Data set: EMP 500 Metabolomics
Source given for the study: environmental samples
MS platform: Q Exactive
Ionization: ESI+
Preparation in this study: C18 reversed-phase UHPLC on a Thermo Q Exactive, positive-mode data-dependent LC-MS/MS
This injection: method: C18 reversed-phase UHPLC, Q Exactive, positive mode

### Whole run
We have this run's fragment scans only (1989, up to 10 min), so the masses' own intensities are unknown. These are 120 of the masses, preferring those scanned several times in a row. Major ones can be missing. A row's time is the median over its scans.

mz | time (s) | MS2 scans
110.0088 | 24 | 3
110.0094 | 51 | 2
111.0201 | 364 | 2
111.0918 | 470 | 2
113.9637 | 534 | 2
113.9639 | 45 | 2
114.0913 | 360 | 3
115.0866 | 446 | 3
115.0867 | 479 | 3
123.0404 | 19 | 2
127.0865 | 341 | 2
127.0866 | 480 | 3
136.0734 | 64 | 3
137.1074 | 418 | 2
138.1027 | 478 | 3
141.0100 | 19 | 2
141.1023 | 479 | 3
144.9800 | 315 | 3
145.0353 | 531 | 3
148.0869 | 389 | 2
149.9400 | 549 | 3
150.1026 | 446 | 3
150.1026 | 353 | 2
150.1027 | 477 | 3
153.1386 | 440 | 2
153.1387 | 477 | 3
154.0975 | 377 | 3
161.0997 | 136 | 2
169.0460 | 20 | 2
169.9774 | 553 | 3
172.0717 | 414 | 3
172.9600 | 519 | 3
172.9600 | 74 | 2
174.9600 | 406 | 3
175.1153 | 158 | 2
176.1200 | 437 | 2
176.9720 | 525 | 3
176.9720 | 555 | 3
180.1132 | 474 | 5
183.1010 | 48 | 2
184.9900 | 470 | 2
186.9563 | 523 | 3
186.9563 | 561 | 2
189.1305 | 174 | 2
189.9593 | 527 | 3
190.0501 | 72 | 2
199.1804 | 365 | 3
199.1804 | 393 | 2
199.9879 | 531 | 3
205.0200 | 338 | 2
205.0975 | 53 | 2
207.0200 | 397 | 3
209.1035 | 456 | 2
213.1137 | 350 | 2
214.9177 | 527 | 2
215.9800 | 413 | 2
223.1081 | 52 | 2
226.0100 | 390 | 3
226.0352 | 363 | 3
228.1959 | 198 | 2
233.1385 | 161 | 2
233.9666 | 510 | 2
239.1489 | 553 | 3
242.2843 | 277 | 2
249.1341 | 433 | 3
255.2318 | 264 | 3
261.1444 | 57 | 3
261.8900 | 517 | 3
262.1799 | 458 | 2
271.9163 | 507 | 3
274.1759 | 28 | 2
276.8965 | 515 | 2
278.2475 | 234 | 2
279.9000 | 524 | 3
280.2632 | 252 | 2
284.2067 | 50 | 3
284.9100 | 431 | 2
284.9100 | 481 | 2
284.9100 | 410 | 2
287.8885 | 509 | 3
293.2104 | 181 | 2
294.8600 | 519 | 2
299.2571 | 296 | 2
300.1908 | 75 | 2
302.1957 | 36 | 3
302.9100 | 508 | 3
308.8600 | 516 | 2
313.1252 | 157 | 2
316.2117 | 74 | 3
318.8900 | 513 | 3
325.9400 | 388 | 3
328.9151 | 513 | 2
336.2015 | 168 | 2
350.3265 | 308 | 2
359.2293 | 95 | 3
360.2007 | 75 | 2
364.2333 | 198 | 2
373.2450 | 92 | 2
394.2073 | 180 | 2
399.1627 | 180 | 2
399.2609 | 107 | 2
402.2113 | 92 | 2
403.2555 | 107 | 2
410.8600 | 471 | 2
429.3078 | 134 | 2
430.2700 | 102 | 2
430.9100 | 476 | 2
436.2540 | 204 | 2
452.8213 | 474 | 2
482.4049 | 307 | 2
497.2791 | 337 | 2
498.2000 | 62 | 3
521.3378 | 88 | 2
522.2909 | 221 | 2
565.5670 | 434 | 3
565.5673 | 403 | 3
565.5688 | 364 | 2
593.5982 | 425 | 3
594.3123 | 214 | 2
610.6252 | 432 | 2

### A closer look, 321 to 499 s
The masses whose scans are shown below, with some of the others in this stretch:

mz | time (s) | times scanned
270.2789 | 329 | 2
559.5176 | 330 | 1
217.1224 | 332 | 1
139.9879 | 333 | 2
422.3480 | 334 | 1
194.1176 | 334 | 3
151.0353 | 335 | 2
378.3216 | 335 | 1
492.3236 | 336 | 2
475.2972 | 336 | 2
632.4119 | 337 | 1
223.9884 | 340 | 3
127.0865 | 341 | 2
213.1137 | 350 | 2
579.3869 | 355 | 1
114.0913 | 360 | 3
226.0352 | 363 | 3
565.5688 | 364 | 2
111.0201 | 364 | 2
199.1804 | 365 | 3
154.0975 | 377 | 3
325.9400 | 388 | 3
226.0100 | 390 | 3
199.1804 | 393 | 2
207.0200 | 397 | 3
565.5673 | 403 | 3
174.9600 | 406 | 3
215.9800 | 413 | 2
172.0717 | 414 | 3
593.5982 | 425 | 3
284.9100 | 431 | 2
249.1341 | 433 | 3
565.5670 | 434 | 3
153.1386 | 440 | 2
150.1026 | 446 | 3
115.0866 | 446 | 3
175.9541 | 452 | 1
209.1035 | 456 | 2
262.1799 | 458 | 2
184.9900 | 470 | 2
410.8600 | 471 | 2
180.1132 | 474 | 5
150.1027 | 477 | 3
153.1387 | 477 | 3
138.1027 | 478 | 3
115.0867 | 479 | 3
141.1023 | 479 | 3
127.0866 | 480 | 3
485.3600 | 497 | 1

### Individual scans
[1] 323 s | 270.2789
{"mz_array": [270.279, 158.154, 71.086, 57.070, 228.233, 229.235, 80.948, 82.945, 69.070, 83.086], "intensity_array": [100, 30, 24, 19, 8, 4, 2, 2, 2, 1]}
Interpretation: Likely formula C17H35NO ([M+H]+, ion C17H36NO+). Estimated probability 0.94.
Peak formulas, by exact mass:
  57.070 C4H9+
  69.070 C5H9+
  71.086 C5H11+
  83.086 C6H11+
  158.154 C9H20NO+
  228.233 C14H30NO+ (C3H6 lost)
  270.279 C17H36NO+ (precursor)

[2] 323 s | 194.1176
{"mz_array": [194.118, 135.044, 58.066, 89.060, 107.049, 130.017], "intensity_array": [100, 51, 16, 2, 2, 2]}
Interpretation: Likely formula C11H16NO2 ([M]+, ion C11H16NO2+). Estimated probability 0.88.
Peak formulas, by exact mass:
  58.066 C3H8N+
  107.049 C7H7O+ (C4H9NO lost)
  135.044 C8H7O2+ (C3H9N lost)
  194.118 C11H16NO2+ (precursor)
Possible structures for C11H16NO2 [M]+ (probability):
  (4-carboxyphenyl)methyl-trimethylazanium, C[N+](C)(C)Cc1ccc(C(=O)O)cc1 (0.57)
  (3-carboxyphenyl)methyl-trimethylazanium, C[N+](C)(C)Cc1cccc(C(=O)O)c1 (0.06)
  other (0.37)

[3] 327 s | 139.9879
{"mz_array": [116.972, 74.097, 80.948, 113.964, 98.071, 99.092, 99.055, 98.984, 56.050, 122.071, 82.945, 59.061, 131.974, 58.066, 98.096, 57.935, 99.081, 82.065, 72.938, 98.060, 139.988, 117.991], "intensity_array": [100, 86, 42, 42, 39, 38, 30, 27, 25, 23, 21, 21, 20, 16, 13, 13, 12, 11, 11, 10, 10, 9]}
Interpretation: Reads as inorganic or metal-containing ion. A better scan would help confirm this. Estimated probability 0.78.

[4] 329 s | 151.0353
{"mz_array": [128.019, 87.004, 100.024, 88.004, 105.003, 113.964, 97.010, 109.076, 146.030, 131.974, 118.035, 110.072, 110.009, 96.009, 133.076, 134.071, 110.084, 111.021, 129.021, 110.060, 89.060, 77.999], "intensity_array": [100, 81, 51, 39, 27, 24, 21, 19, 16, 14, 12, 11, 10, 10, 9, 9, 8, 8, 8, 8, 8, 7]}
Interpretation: Likely magnesium adduct ion: MgC5H7N2O2+. Estimated probability 0.64.

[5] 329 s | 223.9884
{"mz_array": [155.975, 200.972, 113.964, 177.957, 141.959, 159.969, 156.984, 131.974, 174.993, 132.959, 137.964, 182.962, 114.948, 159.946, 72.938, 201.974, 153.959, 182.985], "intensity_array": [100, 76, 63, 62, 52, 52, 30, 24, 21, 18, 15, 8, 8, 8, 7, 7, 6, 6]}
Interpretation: Reads as inorganic or metal-containing ion. Estimated probability 0.80.

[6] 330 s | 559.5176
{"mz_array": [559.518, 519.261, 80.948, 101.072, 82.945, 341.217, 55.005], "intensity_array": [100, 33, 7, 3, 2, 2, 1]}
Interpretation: Reads as inorganic or metal-containing ion. A better scan would help confirm this. Estimated probability 0.77.

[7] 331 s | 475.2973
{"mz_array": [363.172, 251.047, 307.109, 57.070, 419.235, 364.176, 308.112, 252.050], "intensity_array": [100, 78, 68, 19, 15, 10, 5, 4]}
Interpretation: Likely formula C28H43O4P ([M+H]+, ion C28H44O4P+). Estimated probability 0.90. Likely class: Organic phosphoric acids and derivatives.
Peak formulas, by exact mass:
  57.070 C4H9+
  251.047 C12H12O4P+
  307.109 C16H20O4P+
  363.172 C20H28O4P+
  419.235 C24H36O4P+ (C4H8 lost)

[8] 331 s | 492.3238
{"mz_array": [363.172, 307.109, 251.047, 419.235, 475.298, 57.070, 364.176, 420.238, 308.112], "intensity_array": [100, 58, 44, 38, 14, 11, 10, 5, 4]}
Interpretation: Comes out with scan 7, and the two masses fit one molecule, C28H43O4P, as [M+H]+ there and [M+NH4]+ here. [M+NH4]+ of C28H43O4P; best candidate, uncertain: bis(2,4-ditert-butylphenyl) hydrogen phosphate, CC(C)(C)c1ccc(OP(=O)(O)Oc2ccc(C(C)(C)C)cc2C(C)(C)C)c(C(C)(C)C)c1. Estimated probability 0.64. Likely class: Organic phosphoric acids and derivatives.
Peak formulas, by exact mass:
  57.070 C4H9+
  251.047 C12H12O4P+
  307.109 C16H20O4P+
  363.172 C20H28O4P+
  419.235 C24H36O4P+ (C4H11N lost)
  475.298 C28H44O4P+ (NH3 lost)
Possible structures for C28H43O4P [M+NH4]+ (probability):
  bis(2,4-ditert-butylphenyl) hydrogen phosphate, CC(C)(C)c1ccc(OP(=O)(O)Oc2ccc(C(C)(C)C)cc2C(C)(C)C)c(C(C)(C)C)c1 (0.64)
  bis(2,6-ditert-butylphenyl) hydrogen phosphate, CC(C)(C)c1cccc(C(C)(C)C)c1OP(=O)(O)Oc1c(C(C)(C)C)cccc1C(C)(C)C (0.04)
  bis(3,5-ditert-butylphenyl) hydrogen phosphate, CC(C)(C)c1cc(OP(=O)(O)Oc2cc(C(C)(C)C)cc(C(C)(C)C)c2)cc(C(C)(C)C)c1 (0.03)
  other (0.29)

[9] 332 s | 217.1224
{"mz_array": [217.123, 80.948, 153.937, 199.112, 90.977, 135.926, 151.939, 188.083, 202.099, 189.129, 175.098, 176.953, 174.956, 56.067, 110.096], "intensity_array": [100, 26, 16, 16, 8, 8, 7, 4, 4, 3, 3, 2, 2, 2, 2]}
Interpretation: Ion formula probably C14H17O2+.

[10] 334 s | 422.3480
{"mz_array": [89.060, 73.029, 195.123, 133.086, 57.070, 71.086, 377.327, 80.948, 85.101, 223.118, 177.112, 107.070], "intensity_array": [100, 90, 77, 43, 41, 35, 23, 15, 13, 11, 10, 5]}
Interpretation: Likely formula C22H44O6 ([M+NH4]+, ion C22H48NO6+). Estimated probability 0.94. Likely class: Carboxylic acids and derivatives.
Peak formulas, by exact mass:
  57.070 C4H9+
  71.086 C5H11+
  73.029 C3H5O2+
  85.101 C6H13+
  107.070 C4H11O3+
  195.123 C8H19O5+
  223.118 C9H19O6+
  377.327 C21H45O5+ (CH3NO lost)
Possible structures for C22H44O6 [M+NH4]+ (probability):
  CCCCCCCCCCCCCOCCOCCOCCOCCOC=O (in silico) (0.20)
  other (0.80)

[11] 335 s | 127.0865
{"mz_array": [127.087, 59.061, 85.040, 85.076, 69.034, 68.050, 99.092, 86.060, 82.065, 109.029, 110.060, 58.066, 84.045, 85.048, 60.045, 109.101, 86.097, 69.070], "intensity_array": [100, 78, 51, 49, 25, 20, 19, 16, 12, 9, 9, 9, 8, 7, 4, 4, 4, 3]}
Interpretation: Likely formula C6H10N2O ([M+H]+, ion C6H11N2O+). Estimated probability 0.90.
Peak formulas, by exact mass:
  58.066 C3H8N+ (C3H3NO lost)
  59.061 C2H7N2+ (C4H4O lost)
  60.045 C2H6NO+ (C4H5N lost)
  68.050 C4H6N+ (C2H5NO lost)
  69.034 C4H5O+ (C2H6N2 lost)
  69.070 C5H9+ (CH2N2O lost)
  82.065 C5H8N+ (CH3NO lost)
  84.045 C4H6NO+ (C2H5N lost)
  85.040 C3H5N2O+ (C3H6 lost)
  85.076 C4H9N2+ (C2H2O lost)
  86.060 C4H8NO+ (C2H3N lost)
  99.092 C5H11N2+ (CO lost)
  110.060 C6H8NO+ (NH3 lost)
  127.087 C6H11N2O+ (precursor)
Possible structures for C6H10N2O [M+H]+ (probability):
  2,4-dimethyl-4,5-dihydro-1H-pyrimidin-6-one, CC1=NC(C)CC(=O)N1 (0.51)
  2,5-dimethyl-4,5-dihydro-1H-pyrimidin-6-one, CC1=NCC(C)C(=O)N1 (0.12)
  2-methyl-1,4,5,6-tetrahydro-1,3-diazepin-7-one, CC1=NCCCC(=O)N1 (0.05)
  other (0.32)

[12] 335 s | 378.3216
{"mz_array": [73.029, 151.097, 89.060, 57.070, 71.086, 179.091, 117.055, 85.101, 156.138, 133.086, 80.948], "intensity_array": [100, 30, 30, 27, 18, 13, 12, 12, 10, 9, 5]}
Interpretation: Likely formula C20H40O5 ([M+NH4]+, ion C20H44NO5+). Estimated probability 0.96.
Peak formulas, by exact mass:
  57.070 C4H9+
  71.086 C5H11+
  73.029 C3H5O2+
  85.101 C6H13+
  117.055 C5H9O3+
  151.097 C6H15O4+
  156.138 C9H18NO+
  179.091 C7H15O5+
Possible structures for C20H40O5 [M+NH4]+ (probability):
  CCCCCCCCCCCCCOCCOCCOCCOC=O (in silico) (0.17)
  other (0.83)

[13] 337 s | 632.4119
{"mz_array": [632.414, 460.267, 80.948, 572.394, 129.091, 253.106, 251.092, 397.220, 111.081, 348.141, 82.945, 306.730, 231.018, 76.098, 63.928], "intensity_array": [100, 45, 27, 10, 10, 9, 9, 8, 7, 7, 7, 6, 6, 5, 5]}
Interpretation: Ion formula probably C34H59NNaO8+. A better scan would help confirm this. Estimated probability 0.79.
Peak formulas, by exact mass:
  111.081 C7H11O+
  129.091 C7H13O2+
  251.092 C13H15O5+
  348.141 C16H23NNaO6+
  460.267 C24H39NNaO6+
  572.394 C32H55NNaO6+ (C2H4O2 lost)
  632.414 C34H59NNaO8+ (precursor)

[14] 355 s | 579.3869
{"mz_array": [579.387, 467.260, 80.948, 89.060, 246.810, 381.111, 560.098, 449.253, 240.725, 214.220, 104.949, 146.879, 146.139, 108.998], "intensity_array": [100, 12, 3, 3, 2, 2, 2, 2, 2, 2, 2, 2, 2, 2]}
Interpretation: The ion is C31H56NaO8+. This ion alone may not settle the call.

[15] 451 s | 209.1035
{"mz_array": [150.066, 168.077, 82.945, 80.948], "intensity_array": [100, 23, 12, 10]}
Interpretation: Ion formula probably C9H13N4O2+. Estimated probability 0.63.
Peak formulas, by exact mass:
  150.066 C7H8N3O+ (C2H5NO lost)
  168.077 C7H10N3O2+ (C2H3N lost)

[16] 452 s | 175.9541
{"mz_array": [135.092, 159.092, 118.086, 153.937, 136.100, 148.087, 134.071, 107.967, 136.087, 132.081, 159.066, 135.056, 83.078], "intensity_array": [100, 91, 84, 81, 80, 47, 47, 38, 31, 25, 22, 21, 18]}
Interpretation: No formula scored well. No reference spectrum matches.

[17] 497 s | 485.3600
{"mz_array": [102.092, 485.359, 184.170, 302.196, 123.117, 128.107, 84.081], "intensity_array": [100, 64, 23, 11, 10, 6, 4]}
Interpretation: [M+H]+ of C26H48N2O6, probably CC1(C)CC(OC(=O)CCC(=O)OC2CC(C)(C)N(CCO)C(C)(C)C2)CC(C)(C)N1CCO. Estimated probability 0.72. Likely class: Piperidines.
Peak formulas, by exact mass:
  84.081 C5H10N+ tetrahydropyridinium (piperidine type)
  102.092 C5H12NO+
  123.117 C9H15+
  128.107 C7H14NO+
  184.170 C11H22NO+ (piece *C1CC(C)(C)N(CCO)C(C)(C)C1)
  302.196 C15H28NO5+ (piece *OC(=O)CCC(=O)OC1CC(C)(C)N(CCO)C(C)(C)C1)
  485.359 C26H49N2O6+ (precursor)
Possible structures for C26H48N2O6 [M+H]+ (probability):
  CC1(C)CC(OC(=O)CCC(=O)OC2CC(C)(C)N(CCO)C(C)(C)C2)CC(C)(C)N1CCO (0.72)
  CCON1C(C)(C)CC(OC(=O)CCC(=O)OC2CC(C)(C)N(OCC)C(C)(C)C2)CC1(C)C (0.04)
  other (0.24)

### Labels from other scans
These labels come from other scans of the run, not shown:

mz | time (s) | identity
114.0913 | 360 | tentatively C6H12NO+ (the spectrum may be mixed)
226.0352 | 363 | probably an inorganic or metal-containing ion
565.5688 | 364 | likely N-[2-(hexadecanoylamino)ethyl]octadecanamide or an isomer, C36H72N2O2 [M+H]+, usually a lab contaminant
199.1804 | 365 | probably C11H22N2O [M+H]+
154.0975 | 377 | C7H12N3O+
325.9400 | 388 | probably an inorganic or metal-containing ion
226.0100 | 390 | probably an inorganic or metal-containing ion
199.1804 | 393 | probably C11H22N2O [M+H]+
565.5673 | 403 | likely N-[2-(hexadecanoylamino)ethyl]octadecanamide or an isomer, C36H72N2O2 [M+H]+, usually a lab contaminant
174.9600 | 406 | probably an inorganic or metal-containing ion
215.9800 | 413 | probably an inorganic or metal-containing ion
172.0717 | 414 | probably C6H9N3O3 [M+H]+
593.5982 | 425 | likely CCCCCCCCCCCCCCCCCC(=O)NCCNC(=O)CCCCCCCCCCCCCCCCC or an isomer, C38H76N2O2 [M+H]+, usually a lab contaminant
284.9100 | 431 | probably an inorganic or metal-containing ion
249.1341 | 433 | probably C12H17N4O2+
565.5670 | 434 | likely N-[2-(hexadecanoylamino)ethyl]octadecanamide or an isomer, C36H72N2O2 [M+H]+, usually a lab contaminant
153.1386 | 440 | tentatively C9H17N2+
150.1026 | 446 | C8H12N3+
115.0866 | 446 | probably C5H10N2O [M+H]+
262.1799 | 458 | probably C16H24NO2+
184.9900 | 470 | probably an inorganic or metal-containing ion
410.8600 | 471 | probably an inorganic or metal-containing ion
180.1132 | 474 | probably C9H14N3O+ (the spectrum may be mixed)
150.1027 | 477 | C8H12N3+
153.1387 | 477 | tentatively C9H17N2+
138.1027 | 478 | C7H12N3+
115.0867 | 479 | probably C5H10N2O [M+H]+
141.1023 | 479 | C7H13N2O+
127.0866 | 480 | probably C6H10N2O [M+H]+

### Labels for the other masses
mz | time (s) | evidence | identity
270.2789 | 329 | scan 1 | probably C17H35NO [M+H]+
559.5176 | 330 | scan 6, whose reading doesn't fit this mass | unknown
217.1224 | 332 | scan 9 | tentatively C14H17O2+
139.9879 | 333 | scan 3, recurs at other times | probably an inorganic or metal-containing ion (perhaps background, or a peak's tail)
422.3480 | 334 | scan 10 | probably C22H44O6 [M+NH4]+
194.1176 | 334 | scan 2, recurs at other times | probably C11H16NO2 [M]+ (perhaps background, or a peak's tail)
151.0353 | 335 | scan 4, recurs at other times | probably a magnesium adduct ion (perhaps background, or a peak's tail)
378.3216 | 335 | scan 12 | probably C20H40O5 [M+NH4]+
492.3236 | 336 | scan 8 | tentatively bis(2,4-ditert-butylphenyl) hydrogen phosphate, C28H43O4P [M+NH4]+, usually a lab contaminant
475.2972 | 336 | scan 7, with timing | probably [M+H]+ of the molecule that gives 492.3236 (C28H43O4P), usually a lab contaminant
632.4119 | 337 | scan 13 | tentatively C34H59NNaO8+
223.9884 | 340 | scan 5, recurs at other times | probably an inorganic or metal-containing ion (perhaps background, or a peak's tail)
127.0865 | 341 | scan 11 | probably C6H10N2O [M+H]+
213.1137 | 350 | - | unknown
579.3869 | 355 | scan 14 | probably C31H56NaO8+
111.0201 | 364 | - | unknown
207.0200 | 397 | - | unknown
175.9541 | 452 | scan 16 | unknown
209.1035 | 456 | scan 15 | tentatively C9H13N4O2+
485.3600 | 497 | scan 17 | likely CC1(C)CC(OC(=O)CCC(=O)OC2CC(C)(C)N(CCO)C(C)(C)C2)CC(C)(C)N1CCO, C26H48N2O6 [M+H]+, usually a lab contaminant

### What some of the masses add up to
- At 336 s, 2 masses probably come from one molecule, tentatively bis(2,4-ditert-butylphenyl) hydrogen phosphate (C28H43O4P), usually a lab contaminant: 492.3236 [M+NH4]+ and 475.2972 [M+H]+.